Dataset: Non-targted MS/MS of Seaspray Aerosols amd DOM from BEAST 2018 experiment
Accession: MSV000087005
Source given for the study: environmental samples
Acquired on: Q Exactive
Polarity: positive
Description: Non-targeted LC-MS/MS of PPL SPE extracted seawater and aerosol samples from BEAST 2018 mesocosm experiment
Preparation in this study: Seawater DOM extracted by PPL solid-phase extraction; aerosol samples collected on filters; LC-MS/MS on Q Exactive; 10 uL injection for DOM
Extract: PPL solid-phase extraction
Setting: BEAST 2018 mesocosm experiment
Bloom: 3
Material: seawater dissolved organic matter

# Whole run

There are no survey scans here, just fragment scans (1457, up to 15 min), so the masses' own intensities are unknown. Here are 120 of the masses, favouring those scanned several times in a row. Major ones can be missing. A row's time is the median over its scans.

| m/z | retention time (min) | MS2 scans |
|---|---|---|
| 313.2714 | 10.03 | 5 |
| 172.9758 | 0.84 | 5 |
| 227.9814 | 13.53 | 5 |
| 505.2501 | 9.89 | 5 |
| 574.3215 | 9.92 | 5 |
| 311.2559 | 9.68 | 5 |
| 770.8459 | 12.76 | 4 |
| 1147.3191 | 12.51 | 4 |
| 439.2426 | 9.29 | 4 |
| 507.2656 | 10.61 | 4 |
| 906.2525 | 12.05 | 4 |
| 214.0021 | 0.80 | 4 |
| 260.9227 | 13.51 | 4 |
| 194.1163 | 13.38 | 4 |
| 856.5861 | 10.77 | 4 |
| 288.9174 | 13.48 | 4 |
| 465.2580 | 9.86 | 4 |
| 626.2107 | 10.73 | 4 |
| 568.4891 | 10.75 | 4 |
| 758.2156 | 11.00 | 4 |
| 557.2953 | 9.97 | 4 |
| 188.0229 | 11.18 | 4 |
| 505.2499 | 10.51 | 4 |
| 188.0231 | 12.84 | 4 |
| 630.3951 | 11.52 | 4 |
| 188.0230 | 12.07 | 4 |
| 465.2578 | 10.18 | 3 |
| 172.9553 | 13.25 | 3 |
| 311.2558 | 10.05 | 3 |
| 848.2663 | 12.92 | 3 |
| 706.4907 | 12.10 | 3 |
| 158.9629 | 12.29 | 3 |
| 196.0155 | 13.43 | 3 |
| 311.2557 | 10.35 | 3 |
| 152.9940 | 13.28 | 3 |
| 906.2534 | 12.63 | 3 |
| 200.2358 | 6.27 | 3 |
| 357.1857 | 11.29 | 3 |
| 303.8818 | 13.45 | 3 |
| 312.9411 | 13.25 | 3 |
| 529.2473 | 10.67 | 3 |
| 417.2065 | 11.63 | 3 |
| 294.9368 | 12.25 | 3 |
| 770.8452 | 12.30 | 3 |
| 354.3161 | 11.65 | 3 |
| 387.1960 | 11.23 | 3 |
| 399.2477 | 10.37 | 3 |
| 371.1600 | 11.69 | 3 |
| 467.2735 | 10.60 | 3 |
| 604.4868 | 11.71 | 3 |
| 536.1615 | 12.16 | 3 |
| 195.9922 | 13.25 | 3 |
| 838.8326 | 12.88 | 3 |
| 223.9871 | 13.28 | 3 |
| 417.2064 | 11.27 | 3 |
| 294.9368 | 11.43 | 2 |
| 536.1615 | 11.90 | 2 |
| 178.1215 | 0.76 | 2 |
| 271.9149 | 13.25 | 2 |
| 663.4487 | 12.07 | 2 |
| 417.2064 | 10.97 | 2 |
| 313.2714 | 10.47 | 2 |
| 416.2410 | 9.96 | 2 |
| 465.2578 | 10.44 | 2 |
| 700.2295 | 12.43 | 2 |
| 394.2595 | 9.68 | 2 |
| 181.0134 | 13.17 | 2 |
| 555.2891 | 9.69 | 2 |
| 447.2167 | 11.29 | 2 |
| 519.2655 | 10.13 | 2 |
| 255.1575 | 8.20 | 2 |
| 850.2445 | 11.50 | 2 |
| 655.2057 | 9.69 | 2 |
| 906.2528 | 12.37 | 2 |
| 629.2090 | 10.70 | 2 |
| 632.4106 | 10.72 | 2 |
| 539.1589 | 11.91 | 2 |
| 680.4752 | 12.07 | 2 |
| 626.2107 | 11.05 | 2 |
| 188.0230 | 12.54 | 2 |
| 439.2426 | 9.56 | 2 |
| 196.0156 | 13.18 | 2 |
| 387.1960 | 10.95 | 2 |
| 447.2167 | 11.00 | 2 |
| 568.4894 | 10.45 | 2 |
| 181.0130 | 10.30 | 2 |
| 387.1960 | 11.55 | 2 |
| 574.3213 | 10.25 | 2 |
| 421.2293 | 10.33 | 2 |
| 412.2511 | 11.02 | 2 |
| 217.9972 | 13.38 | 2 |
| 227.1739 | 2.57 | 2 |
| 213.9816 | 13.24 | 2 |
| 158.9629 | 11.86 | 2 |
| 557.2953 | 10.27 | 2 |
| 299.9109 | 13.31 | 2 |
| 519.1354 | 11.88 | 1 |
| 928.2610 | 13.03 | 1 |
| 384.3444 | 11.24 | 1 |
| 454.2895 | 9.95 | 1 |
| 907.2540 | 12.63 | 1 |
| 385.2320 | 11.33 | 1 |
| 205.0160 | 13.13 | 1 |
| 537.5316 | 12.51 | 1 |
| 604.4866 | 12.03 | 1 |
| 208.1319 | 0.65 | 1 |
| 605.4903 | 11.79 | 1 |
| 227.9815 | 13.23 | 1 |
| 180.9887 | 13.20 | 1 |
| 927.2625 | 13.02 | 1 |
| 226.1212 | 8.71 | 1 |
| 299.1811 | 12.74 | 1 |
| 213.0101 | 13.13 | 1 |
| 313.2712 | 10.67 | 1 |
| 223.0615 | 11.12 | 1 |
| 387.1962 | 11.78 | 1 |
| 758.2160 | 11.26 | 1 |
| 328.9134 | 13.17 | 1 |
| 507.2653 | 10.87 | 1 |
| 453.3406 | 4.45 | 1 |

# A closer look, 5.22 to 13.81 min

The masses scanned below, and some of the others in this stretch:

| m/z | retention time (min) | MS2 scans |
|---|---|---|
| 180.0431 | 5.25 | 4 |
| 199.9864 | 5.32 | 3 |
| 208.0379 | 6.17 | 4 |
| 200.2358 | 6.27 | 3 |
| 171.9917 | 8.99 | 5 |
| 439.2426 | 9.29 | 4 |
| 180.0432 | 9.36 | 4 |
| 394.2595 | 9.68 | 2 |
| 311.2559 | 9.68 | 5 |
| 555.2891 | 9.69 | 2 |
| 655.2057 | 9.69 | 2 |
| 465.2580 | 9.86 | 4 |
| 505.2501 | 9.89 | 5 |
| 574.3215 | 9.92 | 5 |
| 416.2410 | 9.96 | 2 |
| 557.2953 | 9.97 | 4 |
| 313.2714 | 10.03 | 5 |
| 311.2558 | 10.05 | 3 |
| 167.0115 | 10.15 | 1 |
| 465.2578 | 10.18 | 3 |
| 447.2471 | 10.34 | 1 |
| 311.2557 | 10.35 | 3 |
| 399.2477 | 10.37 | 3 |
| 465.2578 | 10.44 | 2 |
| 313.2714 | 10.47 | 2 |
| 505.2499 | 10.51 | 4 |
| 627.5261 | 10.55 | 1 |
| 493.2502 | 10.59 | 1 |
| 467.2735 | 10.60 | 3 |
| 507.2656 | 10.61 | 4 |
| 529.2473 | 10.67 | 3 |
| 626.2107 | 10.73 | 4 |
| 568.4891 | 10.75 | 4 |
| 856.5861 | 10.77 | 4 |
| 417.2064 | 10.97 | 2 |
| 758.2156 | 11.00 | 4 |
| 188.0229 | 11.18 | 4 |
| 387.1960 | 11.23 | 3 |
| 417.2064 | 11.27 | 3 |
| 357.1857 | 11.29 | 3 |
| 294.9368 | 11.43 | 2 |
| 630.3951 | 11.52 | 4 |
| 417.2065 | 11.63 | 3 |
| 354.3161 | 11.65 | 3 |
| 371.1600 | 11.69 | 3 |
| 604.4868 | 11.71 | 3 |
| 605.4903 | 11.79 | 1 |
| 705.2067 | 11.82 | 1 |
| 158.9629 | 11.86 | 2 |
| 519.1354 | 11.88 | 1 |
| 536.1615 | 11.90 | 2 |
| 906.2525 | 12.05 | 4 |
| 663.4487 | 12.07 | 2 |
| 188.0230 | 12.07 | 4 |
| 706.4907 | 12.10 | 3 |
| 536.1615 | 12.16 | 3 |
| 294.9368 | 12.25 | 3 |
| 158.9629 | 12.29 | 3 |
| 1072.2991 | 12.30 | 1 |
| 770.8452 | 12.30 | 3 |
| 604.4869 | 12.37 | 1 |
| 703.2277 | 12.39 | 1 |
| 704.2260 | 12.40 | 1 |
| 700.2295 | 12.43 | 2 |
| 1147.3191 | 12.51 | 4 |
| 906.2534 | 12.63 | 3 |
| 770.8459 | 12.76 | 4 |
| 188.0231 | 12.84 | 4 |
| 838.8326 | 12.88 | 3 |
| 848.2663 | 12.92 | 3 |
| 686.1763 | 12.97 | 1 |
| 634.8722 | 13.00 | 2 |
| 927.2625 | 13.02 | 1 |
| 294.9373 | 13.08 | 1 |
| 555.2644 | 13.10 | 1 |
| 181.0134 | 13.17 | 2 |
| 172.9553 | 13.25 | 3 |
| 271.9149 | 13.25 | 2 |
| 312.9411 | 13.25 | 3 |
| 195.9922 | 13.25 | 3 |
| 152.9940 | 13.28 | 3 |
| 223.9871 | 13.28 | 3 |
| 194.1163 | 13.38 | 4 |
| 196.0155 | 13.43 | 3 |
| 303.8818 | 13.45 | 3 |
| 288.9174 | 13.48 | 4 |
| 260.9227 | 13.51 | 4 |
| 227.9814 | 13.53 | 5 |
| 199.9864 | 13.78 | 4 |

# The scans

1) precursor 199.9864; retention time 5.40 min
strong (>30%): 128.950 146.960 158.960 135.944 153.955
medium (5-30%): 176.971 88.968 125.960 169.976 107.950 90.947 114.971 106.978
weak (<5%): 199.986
Likely inorganic or metal-containing ion.

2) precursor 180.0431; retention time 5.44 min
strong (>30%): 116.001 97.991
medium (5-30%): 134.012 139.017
Reads as calcium adduct ion (CaC6H10N3O+).

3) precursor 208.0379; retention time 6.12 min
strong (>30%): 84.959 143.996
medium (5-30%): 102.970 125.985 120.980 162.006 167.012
Reads as calcium adduct ion (CaC7H10N3O2+).

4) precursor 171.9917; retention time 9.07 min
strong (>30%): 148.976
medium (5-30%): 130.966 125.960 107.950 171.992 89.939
Likely inorganic or metal-containing ion.

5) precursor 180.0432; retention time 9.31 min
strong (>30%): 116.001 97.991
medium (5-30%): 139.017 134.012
Reads as calcium adduct ion (CaC6H10N3O+).

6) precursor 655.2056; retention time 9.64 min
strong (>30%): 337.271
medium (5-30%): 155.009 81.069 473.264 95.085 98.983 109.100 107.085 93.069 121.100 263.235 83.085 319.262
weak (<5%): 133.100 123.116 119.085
No formula scored well. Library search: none.

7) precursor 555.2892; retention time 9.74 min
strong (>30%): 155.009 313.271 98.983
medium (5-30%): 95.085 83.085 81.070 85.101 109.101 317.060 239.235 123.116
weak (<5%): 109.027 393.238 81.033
Likely the lipid LPI 16:0 (C25H49O12P, [M+H-H2O]+).
Peaks:
- m/z 393.238 C19H38O6P+
- m/z 317.060 C9H18O10P+
- m/z 313.271 C19H37O3+
- m/z 239.235 C16H31O+
- m/z 155.009 C3H8O5P+
- m/z 123.116 C9H15+
- m/z 109.101 C8H13+
- m/z 109.027 C6H5O2+
- m/z 98.983 H4O4P+
- m/z 95.085 C7H11+
- m/z 85.101 C6H13+
- m/z 83.085 C6H11+
- m/z 81.070 C6H9+
- m/z 81.033 C5H5O+

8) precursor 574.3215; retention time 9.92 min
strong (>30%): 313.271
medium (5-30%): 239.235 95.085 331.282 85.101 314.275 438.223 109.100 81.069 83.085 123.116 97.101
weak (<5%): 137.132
Tentatively the lipid SQMG 16:0 (C25H48O11S, [M+NH4]+).
Peaks:
- m/z 331.282 C19H39O4+
- m/z 313.271 C19H37O3+
- m/z 239.235 C16H31O+
- m/z 137.132 C10H17+
- m/z 123.116 C9H15+
- m/z 109.100 C8H13+
- m/z 97.101 C7H13+
- m/z 95.085 C7H11+
- m/z 85.101 C6H13+
- m/z 83.085 C6H11+
- m/z 81.069 C6H9+

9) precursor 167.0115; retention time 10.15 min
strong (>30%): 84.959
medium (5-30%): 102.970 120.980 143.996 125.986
Likely inorganic or metal-containing ion.

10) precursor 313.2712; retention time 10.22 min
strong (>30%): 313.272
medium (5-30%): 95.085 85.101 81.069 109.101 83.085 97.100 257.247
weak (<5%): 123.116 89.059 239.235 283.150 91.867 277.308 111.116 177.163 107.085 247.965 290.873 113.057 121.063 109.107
Likely the lipid MG 16:0 (C19H38O4, [M+H-H2O]+).
Peaks:
- m/z 313.272 precursor
- m/z 257.247 C16H33O2+ (C3H4O lost)
- m/z 239.235 C16H31O+ (C3H6O2 lost)
- m/z 123.116 C9H15+
- m/z 121.063 C8H9O+
- m/z 111.116 C8H15+
- m/z 109.101 C8H13+
- m/z 107.085 C8H11+
- m/z 97.100 C7H13+
- m/z 95.085 C7H11+
- m/z 85.101 C6H13+
- m/z 83.085 C6H11+
- m/z 81.069 C6H9+

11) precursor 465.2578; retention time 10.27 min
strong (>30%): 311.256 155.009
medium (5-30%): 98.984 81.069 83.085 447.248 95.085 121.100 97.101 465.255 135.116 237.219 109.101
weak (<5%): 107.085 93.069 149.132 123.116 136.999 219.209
Ion formula probably C22H42O8P+.
Peaks:
- m/z 465.255 precursor
- m/z 447.248 C22H40O7P+ (H2O lost)
- m/z 311.256 C19H35O3+
- m/z 237.219 C16H29O+
- m/z 219.209 C16H27+
- m/z 155.009 C3H8O5P+
- m/z 149.132 C11H17+
- m/z 136.999 C3H6O4P+
- m/z 135.116 C10H15+
- m/z 123.116 C9H15+
- m/z 121.100 C9H13+
- m/z 109.101 C8H13+
- m/z 107.085 C8H11+
- m/z 98.984 H4O4P+
- m/z 97.101 C7H13+
- m/z 95.085 C7H11+
- m/z 93.069 C7H9+
- m/z 83.085 C6H11+
- m/z 81.069 C6H9+

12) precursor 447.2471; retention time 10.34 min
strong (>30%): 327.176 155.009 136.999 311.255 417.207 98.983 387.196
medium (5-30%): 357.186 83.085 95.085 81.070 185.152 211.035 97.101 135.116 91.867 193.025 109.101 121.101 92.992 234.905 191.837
Ion formula probably C22H40O7P+. Another ion of the same compound would help confirm this.
Peaks:
- m/z 311.255 C19H35O3+
- m/z 211.035 C6H12O6P+
- m/z 193.025 C6H10O5P+
- m/z 185.152 C11H21O2+
- m/z 155.009 C3H8O5P+
- m/z 136.999 C3H6O4P+
- m/z 135.116 C10H15+
- m/z 121.101 C9H13+
- m/z 109.101 C8H13+
- m/z 98.983 H4O4P+
- m/z 97.101 C7H13+
- m/z 95.085 C7H11+
- m/z 83.085 C6H11+
- m/z 81.070 C6H9+

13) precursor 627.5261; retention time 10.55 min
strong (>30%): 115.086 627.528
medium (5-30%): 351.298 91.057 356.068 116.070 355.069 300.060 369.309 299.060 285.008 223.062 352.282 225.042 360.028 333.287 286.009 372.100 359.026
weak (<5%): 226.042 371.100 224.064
Ion formula probably C36H71N2O6+.
Peaks:
- m/z 627.528 precursor
- m/z 369.309 C21H41N2O3+
- m/z 352.282 C21H38NO3+
- m/z 351.298 C21H39N2O2+
- m/z 333.287 C21H37N2O+
- m/z 116.070 C5H10NO2+
- m/z 115.086 C5H11N2O+

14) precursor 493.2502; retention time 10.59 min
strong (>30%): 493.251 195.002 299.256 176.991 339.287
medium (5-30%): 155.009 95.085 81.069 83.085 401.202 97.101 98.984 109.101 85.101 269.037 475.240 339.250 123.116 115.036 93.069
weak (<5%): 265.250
Likely the lipid LPG 15:0 (C21H43O9P, [M+Na]+).
Peaks:
- m/z 493.251 precursor
- m/z 475.240 C21H41NaO8P+ (H2O lost)
- m/z 401.202 C18H35NaO6P+ (C3H8O3 lost)
- m/z 339.250 C20H35O4+
- m/z 299.256 C18H35O3+
- m/z 269.037 C6H15NaO8P+
- m/z 265.250 C18H33O+
- m/z 195.002 C3H9NaO6P+
- m/z 176.991 C3H7NaO5P+
- m/z 123.116 C9H15+
- m/z 115.036 C3H8NaO3+
- m/z 109.101 C8H13+
- m/z 97.101 C7H13+
- m/z 95.085 C7H11+
- m/z 93.069 C7H9+
- m/z 85.101 C6H13+
- m/z 83.085 C6H11+
- m/z 81.069 C6H9+

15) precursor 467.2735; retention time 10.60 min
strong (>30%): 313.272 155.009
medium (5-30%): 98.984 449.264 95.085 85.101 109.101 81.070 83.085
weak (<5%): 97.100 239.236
Ion formula probably C22H44O8P+.
Peaks:
- m/z 449.264 C22H42O7P+ (H2O lost)
- m/z 313.272 C19H37O3+
- m/z 239.236 C16H31O+
- m/z 155.009 C3H8O5P+
- m/z 109.101 C8H13+
- m/z 98.984 H4O4P+
- m/z 97.100 C7H13+
- m/z 95.085 C7H11+
- m/z 85.101 C6H13+
- m/z 83.085 C6H11+
- m/z 81.070 C6H9+

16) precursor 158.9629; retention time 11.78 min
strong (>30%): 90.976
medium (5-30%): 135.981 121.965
Likely salt cluster ion.

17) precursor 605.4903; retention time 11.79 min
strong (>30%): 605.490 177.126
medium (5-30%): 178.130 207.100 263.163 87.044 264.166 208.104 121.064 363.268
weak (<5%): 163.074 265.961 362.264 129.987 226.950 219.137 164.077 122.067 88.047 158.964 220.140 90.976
No formula scored well. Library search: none.

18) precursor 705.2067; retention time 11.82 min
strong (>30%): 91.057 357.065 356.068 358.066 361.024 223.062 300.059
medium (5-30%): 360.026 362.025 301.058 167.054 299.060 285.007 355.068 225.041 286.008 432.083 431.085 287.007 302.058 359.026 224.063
No formula scored well. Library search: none.

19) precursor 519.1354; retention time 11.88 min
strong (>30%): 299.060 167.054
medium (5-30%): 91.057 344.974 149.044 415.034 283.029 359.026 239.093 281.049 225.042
Likely siloxane background ion.

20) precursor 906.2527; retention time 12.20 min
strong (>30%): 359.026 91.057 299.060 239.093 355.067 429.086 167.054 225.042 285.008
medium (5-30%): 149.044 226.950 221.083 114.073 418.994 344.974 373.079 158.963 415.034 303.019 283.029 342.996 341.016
Likely siloxane background ion.

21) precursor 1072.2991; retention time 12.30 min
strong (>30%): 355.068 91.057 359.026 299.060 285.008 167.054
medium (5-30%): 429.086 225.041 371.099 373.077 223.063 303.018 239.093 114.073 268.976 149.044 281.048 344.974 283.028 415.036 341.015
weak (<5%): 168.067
Likely siloxane background ion.

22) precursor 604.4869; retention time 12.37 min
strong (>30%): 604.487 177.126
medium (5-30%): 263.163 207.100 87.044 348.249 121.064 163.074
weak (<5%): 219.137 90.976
Candidate ion formulas, none certain: C35H67NNaO5+, score 0.08. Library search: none.

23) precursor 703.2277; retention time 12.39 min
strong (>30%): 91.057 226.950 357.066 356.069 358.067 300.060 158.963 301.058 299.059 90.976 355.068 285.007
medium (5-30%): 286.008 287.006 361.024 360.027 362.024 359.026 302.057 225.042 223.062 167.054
No formula scored well. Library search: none.

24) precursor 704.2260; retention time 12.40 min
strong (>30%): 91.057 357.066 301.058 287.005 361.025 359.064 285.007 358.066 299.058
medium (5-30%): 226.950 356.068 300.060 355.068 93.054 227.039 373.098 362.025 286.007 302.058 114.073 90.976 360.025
No formula scored well. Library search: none.

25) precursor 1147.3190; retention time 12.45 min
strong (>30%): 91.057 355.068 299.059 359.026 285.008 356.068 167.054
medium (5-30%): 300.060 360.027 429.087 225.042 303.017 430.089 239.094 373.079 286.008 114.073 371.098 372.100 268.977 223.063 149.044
Likely siloxane background ion.

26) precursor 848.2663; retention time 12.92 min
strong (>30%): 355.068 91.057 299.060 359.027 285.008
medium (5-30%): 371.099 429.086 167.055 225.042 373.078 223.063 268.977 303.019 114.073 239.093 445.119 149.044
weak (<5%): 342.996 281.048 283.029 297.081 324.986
Likely siloxane background ion.

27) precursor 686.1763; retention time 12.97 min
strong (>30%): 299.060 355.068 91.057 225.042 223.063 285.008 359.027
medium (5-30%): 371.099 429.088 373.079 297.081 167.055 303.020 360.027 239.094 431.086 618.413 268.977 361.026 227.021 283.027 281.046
Likely siloxane background ion.

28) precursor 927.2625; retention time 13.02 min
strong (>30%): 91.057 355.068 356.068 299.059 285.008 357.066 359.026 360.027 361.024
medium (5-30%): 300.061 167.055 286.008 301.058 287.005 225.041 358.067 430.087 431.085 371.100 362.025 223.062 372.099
No formula scored well. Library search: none.

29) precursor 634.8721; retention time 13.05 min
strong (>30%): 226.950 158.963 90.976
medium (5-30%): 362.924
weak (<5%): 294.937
Likely salt cluster ion.

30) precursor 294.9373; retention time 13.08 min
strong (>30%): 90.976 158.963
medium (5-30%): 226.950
Likely salt cluster ion.

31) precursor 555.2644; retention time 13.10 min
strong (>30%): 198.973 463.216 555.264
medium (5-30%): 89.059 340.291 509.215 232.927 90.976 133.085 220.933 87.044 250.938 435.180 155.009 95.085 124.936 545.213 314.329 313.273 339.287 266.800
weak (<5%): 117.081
No formula scored well. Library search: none.

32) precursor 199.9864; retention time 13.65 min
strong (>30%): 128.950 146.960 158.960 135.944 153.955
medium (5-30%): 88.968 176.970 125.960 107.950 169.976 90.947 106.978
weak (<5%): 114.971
Likely inorganic or metal-containing ion.

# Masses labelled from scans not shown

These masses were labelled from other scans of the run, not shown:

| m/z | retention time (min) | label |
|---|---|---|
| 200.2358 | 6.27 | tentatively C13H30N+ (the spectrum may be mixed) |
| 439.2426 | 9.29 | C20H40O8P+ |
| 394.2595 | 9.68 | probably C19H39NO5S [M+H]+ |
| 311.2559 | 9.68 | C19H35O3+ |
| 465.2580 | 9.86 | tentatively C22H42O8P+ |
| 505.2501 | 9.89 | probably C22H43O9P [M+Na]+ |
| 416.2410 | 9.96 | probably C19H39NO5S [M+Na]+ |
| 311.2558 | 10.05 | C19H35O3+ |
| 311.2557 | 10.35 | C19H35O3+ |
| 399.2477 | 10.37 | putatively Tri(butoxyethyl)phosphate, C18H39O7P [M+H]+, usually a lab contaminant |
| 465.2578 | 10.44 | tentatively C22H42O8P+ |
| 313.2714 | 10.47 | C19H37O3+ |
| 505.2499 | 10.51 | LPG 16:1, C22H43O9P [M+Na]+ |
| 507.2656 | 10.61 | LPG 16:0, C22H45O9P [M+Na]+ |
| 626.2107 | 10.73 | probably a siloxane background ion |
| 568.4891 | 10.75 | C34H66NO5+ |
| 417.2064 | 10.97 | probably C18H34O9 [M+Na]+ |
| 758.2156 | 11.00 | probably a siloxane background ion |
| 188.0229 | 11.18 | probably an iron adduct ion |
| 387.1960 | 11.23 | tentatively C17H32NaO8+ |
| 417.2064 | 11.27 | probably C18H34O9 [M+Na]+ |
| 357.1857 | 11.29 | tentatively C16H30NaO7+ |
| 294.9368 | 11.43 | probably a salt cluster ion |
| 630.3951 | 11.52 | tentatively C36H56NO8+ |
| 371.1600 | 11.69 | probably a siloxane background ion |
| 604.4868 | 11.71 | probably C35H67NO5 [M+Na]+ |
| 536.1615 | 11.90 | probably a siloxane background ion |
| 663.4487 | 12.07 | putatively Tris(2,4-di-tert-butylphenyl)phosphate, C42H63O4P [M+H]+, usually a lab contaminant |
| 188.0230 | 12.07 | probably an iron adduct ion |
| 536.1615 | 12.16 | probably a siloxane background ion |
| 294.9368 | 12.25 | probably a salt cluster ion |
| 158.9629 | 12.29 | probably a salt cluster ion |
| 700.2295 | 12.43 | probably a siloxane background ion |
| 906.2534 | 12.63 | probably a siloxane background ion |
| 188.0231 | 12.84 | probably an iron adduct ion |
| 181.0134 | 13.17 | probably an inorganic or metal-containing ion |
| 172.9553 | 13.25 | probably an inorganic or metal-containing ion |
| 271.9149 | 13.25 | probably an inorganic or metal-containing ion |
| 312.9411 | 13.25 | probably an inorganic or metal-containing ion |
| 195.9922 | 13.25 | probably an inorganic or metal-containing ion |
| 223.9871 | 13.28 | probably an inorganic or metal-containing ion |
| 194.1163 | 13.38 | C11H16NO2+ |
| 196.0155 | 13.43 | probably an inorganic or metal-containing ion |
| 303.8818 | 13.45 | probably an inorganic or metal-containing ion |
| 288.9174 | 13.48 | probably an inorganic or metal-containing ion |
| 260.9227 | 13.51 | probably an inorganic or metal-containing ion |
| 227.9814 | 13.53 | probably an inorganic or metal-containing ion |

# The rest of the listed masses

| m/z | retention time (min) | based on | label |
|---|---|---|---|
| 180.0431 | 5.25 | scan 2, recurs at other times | probably a calcium adduct ion (perhaps background, or a peak's tail) |
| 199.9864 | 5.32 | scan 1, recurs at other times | probably an inorganic or metal-containing ion (perhaps background, or a peak's tail) |
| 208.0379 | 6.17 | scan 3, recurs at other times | probably a calcium adduct ion (perhaps background, or a peak's tail) |
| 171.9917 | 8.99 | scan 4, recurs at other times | probably an inorganic or metal-containing ion (perhaps background, or a peak's tail) |
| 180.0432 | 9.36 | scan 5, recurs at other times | probably a calcium adduct ion (perhaps background, or a peak's tail) |
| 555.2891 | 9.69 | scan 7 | likely LPI 16:0, C25H49O12P [M+H-H2O]+ |
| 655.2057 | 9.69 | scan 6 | no label |
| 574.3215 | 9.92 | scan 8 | tentatively SQMG 16:0, C25H48O11S [M+NH4]+ |
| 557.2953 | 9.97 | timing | probably [M+H]+ of the molecule that gives 574.3215 (tentatively SQMG 16:0) |
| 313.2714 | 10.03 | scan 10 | likely MG 16:0, C19H38O4 [M+H-H2O]+ |
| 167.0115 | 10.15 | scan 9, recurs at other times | probably an inorganic or metal-containing ion (perhaps background, or a peak's tail) |
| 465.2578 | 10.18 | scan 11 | tentatively C22H42O8P+ |
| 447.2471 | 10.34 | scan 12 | tentatively C22H40O7P+ |
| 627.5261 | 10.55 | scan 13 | tentatively C36H71N2O6+ |
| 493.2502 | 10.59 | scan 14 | likely LPG 15:0, C21H43O9P [M+Na]+ |
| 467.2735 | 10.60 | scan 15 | tentatively C22H44O8P+ |
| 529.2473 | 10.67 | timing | probably [M+2Na-H]+ of the molecule that gives 507.2656 (LPG 16:0) |
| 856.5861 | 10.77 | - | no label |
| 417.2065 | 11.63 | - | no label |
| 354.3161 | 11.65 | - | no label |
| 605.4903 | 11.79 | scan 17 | no label |
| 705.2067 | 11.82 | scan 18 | no label |
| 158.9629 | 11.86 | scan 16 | probably a salt cluster ion |
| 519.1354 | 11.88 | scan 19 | probably a siloxane background ion |
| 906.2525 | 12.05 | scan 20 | probably a siloxane background ion |
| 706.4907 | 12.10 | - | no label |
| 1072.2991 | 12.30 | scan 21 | probably a siloxane background ion |
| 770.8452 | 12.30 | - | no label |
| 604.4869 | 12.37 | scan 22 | no label |
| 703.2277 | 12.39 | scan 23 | no label |
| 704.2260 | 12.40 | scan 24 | no label |
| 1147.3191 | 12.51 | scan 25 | probably a siloxane background ion |
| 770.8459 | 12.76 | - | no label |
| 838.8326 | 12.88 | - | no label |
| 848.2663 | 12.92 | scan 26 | probably a siloxane background ion |
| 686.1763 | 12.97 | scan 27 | probably a siloxane background ion |
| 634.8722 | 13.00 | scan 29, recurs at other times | probably a salt cluster ion (perhaps background, or a peak's tail) |
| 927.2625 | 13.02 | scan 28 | no label |
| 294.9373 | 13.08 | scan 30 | probably a salt cluster ion |
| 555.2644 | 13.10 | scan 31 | no label |
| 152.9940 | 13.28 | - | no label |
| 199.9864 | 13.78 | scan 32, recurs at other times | probably an inorganic or metal-containing ion (perhaps background, or a peak's tail) |

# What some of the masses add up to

- At 9.92 min, 2 masses probably come from one molecule, tentatively SQMG 16:0 (C25H48O11S): 574.3215 [M+NH4]+ and 557.2953 [M+H]+.
- At 10.61 min, 2 masses probably come from one molecule, LPG 16:0 (C22H45O9P): 507.2656 [M+Na]+ and 529.2473 [M+2Na-H]+.